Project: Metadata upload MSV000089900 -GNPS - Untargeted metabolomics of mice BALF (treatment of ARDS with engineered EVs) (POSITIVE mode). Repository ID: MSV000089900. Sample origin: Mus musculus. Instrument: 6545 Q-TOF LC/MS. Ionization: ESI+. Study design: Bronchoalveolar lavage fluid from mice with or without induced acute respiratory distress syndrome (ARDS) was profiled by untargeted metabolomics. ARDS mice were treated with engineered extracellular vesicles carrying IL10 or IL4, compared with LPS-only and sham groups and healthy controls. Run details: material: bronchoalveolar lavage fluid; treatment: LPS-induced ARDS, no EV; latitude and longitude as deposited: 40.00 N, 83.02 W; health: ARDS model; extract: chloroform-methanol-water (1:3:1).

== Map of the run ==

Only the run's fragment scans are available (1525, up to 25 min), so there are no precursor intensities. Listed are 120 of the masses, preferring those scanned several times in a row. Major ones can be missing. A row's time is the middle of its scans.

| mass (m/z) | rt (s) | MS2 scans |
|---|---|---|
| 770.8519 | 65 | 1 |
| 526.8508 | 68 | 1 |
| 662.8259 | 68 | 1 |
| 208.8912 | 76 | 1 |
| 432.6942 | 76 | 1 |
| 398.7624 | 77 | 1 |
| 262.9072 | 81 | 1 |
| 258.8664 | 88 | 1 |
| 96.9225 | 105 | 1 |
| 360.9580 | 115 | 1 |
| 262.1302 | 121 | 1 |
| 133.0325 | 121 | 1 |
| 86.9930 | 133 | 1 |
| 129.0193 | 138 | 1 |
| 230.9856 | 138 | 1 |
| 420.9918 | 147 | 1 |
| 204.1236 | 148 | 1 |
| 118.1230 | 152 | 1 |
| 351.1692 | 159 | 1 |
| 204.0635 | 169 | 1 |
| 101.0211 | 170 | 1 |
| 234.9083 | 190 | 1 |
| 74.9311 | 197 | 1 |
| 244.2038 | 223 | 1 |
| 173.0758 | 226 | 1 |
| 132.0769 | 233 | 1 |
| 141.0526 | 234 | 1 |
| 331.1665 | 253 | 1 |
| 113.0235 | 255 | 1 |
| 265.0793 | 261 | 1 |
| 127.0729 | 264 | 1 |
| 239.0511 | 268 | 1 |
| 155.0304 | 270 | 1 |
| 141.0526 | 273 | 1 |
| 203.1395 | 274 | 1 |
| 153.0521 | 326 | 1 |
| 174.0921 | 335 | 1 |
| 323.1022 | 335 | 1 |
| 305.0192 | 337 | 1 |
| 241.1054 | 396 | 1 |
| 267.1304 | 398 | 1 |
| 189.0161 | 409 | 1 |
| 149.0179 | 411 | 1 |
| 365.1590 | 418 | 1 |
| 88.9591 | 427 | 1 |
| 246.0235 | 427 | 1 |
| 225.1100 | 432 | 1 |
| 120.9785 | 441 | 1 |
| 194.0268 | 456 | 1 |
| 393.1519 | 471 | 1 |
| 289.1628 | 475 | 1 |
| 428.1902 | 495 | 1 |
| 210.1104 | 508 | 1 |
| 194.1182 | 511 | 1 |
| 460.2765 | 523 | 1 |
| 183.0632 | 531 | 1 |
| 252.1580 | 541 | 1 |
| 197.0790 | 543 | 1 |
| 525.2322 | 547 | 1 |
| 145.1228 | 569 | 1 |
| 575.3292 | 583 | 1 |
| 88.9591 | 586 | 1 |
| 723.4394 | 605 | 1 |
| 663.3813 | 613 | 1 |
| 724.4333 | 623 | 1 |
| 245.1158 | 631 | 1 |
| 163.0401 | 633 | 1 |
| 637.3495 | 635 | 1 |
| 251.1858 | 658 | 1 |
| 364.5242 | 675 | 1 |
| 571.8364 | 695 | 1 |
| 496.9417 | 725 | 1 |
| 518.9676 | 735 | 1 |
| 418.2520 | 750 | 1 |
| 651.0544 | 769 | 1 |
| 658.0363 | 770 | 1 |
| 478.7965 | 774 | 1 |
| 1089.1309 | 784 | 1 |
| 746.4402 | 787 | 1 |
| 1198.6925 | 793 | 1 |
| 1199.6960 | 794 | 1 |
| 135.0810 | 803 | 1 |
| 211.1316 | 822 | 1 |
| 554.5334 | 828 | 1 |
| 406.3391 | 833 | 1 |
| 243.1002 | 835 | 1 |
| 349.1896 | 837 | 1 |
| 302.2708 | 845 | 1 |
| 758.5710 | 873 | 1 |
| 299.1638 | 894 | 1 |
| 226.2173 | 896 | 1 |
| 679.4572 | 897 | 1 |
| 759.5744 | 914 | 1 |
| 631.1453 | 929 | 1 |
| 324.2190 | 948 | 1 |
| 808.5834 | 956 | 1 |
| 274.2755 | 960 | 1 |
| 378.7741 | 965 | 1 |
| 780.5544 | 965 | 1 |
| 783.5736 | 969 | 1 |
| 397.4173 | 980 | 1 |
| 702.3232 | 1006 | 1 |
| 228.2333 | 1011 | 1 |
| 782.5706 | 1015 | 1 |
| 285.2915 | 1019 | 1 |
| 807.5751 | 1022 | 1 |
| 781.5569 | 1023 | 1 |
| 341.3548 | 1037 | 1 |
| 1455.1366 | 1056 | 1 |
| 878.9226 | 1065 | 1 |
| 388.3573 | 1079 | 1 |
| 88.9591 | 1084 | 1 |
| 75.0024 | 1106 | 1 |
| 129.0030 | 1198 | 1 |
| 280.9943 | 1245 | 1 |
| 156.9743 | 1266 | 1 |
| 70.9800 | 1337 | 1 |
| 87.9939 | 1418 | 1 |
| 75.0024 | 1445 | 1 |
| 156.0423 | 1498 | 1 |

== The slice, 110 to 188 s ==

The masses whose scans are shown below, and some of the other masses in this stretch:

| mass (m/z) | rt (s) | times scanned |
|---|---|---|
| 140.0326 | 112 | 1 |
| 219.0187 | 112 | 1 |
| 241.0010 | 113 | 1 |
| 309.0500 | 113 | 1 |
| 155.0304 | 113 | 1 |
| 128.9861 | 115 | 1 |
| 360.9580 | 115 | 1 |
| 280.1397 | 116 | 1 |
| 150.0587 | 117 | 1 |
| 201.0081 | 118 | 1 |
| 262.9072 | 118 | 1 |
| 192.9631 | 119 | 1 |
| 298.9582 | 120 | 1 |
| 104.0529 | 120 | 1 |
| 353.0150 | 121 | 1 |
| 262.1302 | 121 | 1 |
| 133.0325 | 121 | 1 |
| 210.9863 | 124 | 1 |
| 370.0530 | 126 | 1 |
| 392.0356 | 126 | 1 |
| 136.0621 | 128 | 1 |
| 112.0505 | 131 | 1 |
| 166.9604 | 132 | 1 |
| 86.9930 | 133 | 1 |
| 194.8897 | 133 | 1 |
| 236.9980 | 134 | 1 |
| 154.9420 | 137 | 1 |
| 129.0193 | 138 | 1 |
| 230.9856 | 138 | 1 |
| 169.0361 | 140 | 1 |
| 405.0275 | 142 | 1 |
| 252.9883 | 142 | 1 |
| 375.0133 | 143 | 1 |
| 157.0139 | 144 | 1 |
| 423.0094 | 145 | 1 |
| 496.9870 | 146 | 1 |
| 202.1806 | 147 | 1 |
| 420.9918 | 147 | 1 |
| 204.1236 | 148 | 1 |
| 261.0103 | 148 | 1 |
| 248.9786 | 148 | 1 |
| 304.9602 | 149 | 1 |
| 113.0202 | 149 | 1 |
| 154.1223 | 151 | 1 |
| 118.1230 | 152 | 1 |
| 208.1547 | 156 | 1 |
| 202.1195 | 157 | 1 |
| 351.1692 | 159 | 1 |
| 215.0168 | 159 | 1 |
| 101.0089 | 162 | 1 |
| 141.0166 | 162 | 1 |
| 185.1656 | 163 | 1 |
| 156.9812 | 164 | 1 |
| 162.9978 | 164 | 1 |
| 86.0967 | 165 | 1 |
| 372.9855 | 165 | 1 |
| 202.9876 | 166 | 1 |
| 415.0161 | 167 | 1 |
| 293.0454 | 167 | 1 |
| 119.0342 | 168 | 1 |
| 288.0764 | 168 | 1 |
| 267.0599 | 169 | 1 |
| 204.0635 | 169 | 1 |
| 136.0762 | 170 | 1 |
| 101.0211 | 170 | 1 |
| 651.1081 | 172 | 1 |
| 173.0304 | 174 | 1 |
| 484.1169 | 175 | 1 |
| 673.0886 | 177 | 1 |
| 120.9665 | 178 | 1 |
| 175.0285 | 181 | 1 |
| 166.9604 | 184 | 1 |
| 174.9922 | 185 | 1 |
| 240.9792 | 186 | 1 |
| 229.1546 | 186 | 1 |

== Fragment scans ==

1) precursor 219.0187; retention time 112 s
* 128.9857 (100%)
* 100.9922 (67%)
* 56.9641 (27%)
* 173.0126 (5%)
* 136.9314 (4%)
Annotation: Probably not a sample metabolite as such: calcium adduct ion, CaC6H11O6+. (p = 0.86)

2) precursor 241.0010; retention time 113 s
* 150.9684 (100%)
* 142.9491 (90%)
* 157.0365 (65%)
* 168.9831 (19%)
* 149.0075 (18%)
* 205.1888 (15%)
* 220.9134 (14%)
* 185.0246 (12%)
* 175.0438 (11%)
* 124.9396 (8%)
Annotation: Likely inorganic or metal-containing ion. (p = 0.80)

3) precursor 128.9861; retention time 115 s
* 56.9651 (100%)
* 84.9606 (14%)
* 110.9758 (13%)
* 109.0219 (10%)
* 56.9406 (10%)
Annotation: Likely inorganic or metal-containing ion. (p = 0.80)

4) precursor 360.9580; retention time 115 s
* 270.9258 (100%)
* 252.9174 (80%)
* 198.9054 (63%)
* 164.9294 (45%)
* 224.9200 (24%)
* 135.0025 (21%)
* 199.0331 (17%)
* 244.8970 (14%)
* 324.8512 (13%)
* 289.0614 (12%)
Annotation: Likely inorganic or metal-containing ion. (p = 0.80)

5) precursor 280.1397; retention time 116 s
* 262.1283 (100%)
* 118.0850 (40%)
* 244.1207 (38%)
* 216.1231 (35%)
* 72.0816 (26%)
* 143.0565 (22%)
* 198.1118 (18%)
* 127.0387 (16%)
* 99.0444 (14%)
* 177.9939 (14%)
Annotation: C11H22NO7+; most likely C11H21NO7 as [M+H]+. No structure assigned. (p = 0.94). Likely class: Carboxylic acids and derivatives.
Structure candidates for C11H21NO7 [M+H]+, most likely first: 0.12 CC(C)C(NCC(=O)C(O)C(O)C(O)CO)C(=O)O; 0.08 N-(1-Deoxy-1-fructosyl)valine, CC(C)C(NCC1(O)OC(CO)C(O)C1O)C(=O)O; 0.06 N-(1-deoxy-fructopyranos-1-yl)-valine betaine, CC(C)C(NCC1(O)OCC(O)C(O)C1O)C(=O)O; 0.05 CC(C)C(NC(C=O)C(O)C(O)C(O)CO)C(=O)O; 0.69 none of these
Peaks: 72.0816 = C4H10N+; 99.0444 = C5H7O2+; 127.0387 = C6H7O3+; 198.1118 = C10H16NO3+; 216.1231 = C10H18NO4+; 262.1283 = C11H20NO6+

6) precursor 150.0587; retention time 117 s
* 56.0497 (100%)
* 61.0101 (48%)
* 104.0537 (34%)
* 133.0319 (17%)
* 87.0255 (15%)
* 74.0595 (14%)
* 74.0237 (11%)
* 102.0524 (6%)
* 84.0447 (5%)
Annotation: Putatively Methionine (C5H11NO2S, [M+H]+): CSCCC(N)C(=O)O Stereochemistry is not determined. Belongs to Carboxylic acids and derivatives.
Peaks: 56.0497 = C3H6N+; 61.0101 = C2H5S+; 74.0237 = C2H4NO2+; 74.0595 = C3H8NO+; 84.0447 = C4H6NO+; 87.0255 = C4H7S+; 104.0537 = C4H10NS+; 133.0319 = C5H9O2S+

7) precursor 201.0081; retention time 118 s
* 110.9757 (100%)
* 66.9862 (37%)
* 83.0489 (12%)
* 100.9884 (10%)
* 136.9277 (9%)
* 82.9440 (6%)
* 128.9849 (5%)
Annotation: Likely inorganic or metal-containing ion. (p = 0.80)

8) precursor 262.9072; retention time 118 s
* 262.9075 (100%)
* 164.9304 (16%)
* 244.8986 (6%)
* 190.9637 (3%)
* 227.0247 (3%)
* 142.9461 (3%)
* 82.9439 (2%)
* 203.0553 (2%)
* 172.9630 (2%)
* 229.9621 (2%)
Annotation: Likely inorganic or metal-containing ion. (p = 0.80)

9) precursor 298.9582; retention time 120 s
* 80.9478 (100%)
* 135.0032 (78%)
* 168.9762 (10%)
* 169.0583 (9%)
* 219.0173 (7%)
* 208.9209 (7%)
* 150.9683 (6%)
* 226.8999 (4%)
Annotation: Likely inorganic or metal-containing ion. A better scan would help confirm this. (p = 0.73)

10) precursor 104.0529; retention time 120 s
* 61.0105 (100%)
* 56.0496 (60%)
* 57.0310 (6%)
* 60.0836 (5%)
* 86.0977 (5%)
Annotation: Composition C4H10NS+; not identified further. Possibly formed in the source. (p = 1.00).
Peaks: 56.0496 = C3H6N+; 61.0105 = C2H5S+

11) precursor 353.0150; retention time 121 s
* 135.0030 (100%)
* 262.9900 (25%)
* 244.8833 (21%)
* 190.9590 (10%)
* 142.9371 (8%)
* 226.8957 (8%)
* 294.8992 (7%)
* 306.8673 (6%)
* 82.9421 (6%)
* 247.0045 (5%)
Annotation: Likely inorganic or metal-containing ion. A better scan would help confirm this. (p = 0.72)

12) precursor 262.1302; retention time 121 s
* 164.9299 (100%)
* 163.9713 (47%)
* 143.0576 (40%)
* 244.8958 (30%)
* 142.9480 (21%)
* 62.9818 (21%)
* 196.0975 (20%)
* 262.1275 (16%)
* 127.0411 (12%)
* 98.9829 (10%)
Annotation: Ion formula probably C11H20NO6+. A better scan would help confirm this. Much of the strong signal is not assigned to this ion.

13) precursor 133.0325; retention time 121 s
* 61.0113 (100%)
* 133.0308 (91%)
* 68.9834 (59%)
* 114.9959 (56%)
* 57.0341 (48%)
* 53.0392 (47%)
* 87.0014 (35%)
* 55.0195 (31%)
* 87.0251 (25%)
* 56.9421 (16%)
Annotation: Comes out with scan 6, and together they fit one molecule, C5H11NO2S, as [M+H]+ there and [M+H-NH3]+ here. So this ion is probably C5H9O2S+.

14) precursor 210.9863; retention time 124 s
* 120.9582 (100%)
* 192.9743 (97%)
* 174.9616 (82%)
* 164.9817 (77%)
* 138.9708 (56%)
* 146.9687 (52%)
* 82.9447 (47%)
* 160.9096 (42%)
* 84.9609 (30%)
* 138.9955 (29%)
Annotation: Likely inorganic or metal-containing ion. (p = 0.65)

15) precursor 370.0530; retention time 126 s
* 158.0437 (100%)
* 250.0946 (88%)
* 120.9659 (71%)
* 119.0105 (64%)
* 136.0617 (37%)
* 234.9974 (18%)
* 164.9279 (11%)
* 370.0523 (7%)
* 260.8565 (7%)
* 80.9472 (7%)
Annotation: [M+Na]+, C10H14N5O7P, Nc1ncnc2c1ncn2C1OC(COP(=O)(O)O)C(O)C1O, adenosine 5'-monophosphate [level 2]. Class: Nucleosides, nucleotides, and analogues / Purine nucleotides.
Peaks: 119.0105 = C5H4NaO2+; 136.0617 = C5H6N5+ protonated adenine; 158.0437 = C5H5N5Na+; 370.0523 = precursor

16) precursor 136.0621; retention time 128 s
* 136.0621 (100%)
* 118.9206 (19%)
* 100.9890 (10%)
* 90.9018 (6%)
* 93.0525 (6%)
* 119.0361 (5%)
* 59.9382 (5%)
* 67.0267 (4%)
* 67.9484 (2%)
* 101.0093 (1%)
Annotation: Ion formula probably C5H6N5+.

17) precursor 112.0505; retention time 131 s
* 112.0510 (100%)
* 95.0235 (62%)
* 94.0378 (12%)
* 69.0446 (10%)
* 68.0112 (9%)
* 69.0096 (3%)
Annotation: Best structure, with high confidence: Cytosine, N=c1ccnc(O)[nH]1 (C4H5N3O, [M+H]+). (p = 0.91). Likely class: Diazines.
Structure candidates for C4H5N3O [M+H]+, most likely first: 0.91 Cytosine, N=c1ccnc(O)[nH]1; 0.09 none of these
Peaks: 69.0446 = C3H5N2+; 95.0235 = C4H3N2O+; 112.0510 = precursor

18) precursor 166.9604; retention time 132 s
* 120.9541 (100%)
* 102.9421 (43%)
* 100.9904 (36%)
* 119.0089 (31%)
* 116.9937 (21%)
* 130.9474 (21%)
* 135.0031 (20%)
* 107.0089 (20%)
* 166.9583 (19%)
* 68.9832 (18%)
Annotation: Likely inorganic or metal-containing ion. A better scan would help confirm this. (p = 0.76)

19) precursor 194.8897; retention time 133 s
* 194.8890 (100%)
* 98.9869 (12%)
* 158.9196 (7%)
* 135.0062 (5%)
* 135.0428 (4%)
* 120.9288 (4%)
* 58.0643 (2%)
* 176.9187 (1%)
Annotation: Likely inorganic or metal-containing ion. (p = 0.65)

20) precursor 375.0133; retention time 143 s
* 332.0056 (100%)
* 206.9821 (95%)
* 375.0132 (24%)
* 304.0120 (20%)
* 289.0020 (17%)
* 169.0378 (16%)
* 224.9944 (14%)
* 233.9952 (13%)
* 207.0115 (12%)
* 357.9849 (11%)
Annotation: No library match. No formula scored well. Mass differences fit NH3 to 357.9849, HNCO to 332.0056.

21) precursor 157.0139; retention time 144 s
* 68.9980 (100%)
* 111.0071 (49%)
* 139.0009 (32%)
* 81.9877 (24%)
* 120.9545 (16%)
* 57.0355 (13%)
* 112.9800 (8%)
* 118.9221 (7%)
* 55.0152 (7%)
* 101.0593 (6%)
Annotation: C6H5O5+; most likely C6H4O5 as [M+H]+. No structure assigned. A better scan would help confirm this. (p = 0.85).
Structure candidates, most likely first: 0.09 2-hydroxy-6-oxopyran-4-carboxylic acid, O=C(O)c1cc(O)oc(=O)c1 as [M+H]+; 0.07 Citric acid, O=C(O)CC(O)(CC(=O)O)C(=O)O as [M+H-2H2O]+; 0.07 4-hydroxy-6-oxopyran-3-carboxylic acid, O=C(O)c1coc(=O)cc1O as [M+H]+; 0.77 none of these
Peaks: 68.9980 = C3HO2+; 111.0071 = C5H3O3+

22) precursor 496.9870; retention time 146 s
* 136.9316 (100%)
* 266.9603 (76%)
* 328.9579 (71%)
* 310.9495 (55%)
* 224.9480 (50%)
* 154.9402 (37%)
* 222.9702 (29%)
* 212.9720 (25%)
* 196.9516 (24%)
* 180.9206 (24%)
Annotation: Likely inorganic or metal-containing ion. (p = 0.65)

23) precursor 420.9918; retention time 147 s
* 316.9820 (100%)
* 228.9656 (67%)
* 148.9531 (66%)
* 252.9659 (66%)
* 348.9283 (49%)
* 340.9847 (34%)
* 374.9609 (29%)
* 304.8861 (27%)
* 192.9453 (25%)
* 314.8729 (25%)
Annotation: Likely inorganic or metal-containing ion. (p = 0.65)

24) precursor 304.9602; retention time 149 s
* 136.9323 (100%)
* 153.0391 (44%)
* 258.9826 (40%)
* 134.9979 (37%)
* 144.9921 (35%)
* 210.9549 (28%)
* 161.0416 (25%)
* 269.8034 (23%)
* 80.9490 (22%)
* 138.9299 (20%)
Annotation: Likely inorganic or metal-containing ion. (p = 0.65)

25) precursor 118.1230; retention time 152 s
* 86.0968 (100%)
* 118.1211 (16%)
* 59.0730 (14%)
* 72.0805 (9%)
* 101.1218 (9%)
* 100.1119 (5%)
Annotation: Composition C6H16NO+; not identified further. (p = 1.00).
Peaks: 72.0805 = C4H10N+; 86.0968 = C5H12N+; 100.1119 = C6H14N+

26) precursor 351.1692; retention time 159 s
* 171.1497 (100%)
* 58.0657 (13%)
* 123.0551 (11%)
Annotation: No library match. No formula scored well.

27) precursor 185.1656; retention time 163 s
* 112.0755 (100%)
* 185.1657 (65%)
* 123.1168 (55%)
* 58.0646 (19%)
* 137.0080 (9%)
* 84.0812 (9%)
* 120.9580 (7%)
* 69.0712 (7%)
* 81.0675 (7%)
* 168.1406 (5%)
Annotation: Composition C10H21N2O+; not identified further. (p = 1.00).
Peaks: 58.0646 = C3H8N+; 84.0812 = C5H10N+; 112.0755 = C6H10NO+; 123.1168 = C9H15+; 185.1657 = precursor

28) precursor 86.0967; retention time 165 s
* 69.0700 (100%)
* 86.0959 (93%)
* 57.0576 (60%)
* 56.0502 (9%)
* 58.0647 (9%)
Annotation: C5H12N+; most likely C5H11N as [M+H]+. No structure assigned. (p = 0.91).
Structure candidates for C5H11N [M+H]+, most likely first: 0.12 pentan-2-imine, CCCC(C)=N; 0.07 2-methylbutan-1-imine, CCC(C)C=N; 0.81 none of these
Peaks: 56.0502 = C3H6N+; 58.0647 = C3H8N+; 69.0700 = C5H9+; 86.0959 = precursor

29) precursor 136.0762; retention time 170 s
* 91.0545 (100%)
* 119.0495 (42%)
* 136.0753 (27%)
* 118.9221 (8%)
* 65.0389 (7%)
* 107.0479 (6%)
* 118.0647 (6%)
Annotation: Composition C8H10NO+; not identified further. (p = 1.00).
Peaks: 65.0389 = C5H5+; 91.0545 = C7H7+; 118.0647 = C8H8N+; 119.0495 = C8H7O+; 136.0753 = precursor

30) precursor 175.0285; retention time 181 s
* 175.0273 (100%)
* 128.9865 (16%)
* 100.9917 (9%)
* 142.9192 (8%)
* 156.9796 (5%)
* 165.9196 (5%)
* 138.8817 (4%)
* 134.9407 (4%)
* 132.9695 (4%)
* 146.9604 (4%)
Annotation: Likely inorganic or metal-containing ion. (p = 0.65)

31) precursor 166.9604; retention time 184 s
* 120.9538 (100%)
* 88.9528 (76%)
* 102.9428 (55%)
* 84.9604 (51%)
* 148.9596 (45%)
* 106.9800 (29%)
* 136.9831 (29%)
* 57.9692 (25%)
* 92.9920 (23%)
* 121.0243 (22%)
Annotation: Likely inorganic or metal-containing ion. (p = 0.65)

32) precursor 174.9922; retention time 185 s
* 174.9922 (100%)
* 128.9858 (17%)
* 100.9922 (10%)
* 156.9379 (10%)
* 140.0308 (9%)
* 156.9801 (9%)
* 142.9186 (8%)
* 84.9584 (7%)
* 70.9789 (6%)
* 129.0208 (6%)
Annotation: Likely inorganic or metal-containing ion. (p = 0.65)

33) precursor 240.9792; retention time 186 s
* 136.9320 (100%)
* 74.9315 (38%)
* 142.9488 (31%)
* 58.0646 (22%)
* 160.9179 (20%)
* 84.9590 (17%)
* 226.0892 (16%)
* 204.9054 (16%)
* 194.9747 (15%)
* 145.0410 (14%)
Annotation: Likely inorganic or metal-containing ion. (p = 0.65)

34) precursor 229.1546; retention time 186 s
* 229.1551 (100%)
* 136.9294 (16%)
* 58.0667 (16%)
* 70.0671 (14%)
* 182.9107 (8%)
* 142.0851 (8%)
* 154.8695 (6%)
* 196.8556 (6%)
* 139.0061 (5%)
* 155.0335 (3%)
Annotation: Ion formula probably C11H21N2O3+. This spectrum alone may not be enough to confirm it.

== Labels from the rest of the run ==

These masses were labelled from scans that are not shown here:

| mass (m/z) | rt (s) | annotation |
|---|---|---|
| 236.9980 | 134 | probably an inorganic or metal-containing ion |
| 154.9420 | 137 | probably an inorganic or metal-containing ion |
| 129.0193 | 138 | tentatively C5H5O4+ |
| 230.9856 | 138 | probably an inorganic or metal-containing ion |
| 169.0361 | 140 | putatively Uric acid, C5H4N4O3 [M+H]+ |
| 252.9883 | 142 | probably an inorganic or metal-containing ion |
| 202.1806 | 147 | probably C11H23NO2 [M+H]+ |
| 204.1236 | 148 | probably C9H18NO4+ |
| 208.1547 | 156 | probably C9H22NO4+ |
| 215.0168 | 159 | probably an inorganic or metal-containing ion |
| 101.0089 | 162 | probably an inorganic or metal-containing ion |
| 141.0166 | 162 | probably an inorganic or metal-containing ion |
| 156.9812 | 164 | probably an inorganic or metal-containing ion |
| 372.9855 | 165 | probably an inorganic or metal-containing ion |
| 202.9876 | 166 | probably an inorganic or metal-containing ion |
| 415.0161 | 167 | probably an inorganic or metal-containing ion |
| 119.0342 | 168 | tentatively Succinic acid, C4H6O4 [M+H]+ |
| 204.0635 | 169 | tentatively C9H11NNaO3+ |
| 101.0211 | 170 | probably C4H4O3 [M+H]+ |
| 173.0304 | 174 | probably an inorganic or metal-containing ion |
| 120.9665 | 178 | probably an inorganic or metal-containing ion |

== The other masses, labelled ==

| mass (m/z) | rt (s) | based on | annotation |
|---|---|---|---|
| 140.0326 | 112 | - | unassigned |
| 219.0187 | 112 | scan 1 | probably a calcium adduct ion |
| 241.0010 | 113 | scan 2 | probably an inorganic or metal-containing ion |
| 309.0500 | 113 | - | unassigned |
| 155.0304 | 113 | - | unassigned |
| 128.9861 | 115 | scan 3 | probably an inorganic or metal-containing ion |
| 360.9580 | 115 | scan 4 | probably an inorganic or metal-containing ion |
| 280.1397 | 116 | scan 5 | probably C11H21NO7 [M+H]+ |
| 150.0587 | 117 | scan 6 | putatively Methionine, C5H11NO2S [M+H]+ |
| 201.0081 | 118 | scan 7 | probably an inorganic or metal-containing ion |
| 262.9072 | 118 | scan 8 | probably an inorganic or metal-containing ion |
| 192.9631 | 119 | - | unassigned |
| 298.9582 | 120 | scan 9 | probably an inorganic or metal-containing ion |
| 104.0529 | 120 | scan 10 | C4H10NS+ |
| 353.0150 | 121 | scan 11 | probably an inorganic or metal-containing ion |
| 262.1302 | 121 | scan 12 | tentatively C11H20NO6+ (the spectrum may be mixed) |
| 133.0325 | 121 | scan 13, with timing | probably [M+H-NH3]+ of the molecule that gives 150.0587 (putatively Methionine) |
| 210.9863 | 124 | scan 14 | probably an inorganic or metal-containing ion |
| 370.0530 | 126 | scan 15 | putatively adenosine 5'-monophosphate, C10H14N5O7P [M+Na]+ |
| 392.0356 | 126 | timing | probably [M+2Na-H]+ of the molecule that gives 370.0530 (putatively adenosine 5'-monophosphate) |
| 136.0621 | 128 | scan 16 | tentatively C5H6N5+ |
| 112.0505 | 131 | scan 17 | Cytosine, C4H5N3O [M+H]+ |
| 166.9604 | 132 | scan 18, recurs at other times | probably an inorganic or metal-containing ion (perhaps background, or a peak's tail) |
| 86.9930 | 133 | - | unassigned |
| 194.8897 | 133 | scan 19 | probably an inorganic or metal-containing ion |
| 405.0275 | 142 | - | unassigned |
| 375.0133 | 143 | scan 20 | unassigned |
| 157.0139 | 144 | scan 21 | probably C6H4O5 [M+H]+ |
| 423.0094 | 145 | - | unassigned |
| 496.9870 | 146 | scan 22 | probably an inorganic or metal-containing ion |
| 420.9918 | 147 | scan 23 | probably an inorganic or metal-containing ion |
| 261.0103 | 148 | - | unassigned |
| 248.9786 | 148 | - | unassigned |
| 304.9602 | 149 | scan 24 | probably an inorganic or metal-containing ion |
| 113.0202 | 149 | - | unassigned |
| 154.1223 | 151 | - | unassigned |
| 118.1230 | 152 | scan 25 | C6H16NO+ |
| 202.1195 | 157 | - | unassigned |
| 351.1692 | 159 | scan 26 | unassigned |
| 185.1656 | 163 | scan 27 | C10H21N2O+ |
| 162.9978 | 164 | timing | probably [M+2Na-H]+ of the molecule that gives 119.0342 (tentatively Succinic acid) |
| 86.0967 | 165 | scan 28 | probably C5H11N [M+H]+ |
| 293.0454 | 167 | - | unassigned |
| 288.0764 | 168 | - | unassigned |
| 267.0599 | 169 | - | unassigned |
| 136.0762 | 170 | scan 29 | C8H10NO+ |
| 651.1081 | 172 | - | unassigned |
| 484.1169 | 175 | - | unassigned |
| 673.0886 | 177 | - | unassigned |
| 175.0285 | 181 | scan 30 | probably an inorganic or metal-containing ion |
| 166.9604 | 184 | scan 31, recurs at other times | probably an inorganic or metal-containing ion (perhaps background, or a peak's tail) |
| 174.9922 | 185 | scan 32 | probably an inorganic or metal-containing ion |
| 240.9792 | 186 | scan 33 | probably an inorganic or metal-containing ion |
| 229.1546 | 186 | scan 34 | tentatively C11H21N2O3+ |

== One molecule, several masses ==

- At 117 s, 2 masses probably come from one molecule, putatively Methionine (C5H11NO2S): 150.0587 [M+H]+ and 133.0325 [M+H-NH3]+.
- At 126 s, 2 masses probably come from one molecule, putatively adenosine 5'-monophosphate (C10H14N5O7P): 370.0530 [M+Na]+ and 392.0356 [M+2Na-H]+.
- At 168 s, 2 masses probably come from one molecule, tentatively Succinic acid (C4H6O4): 119.0342 [M+H]+ and 162.9978 [M+2Na-H]+.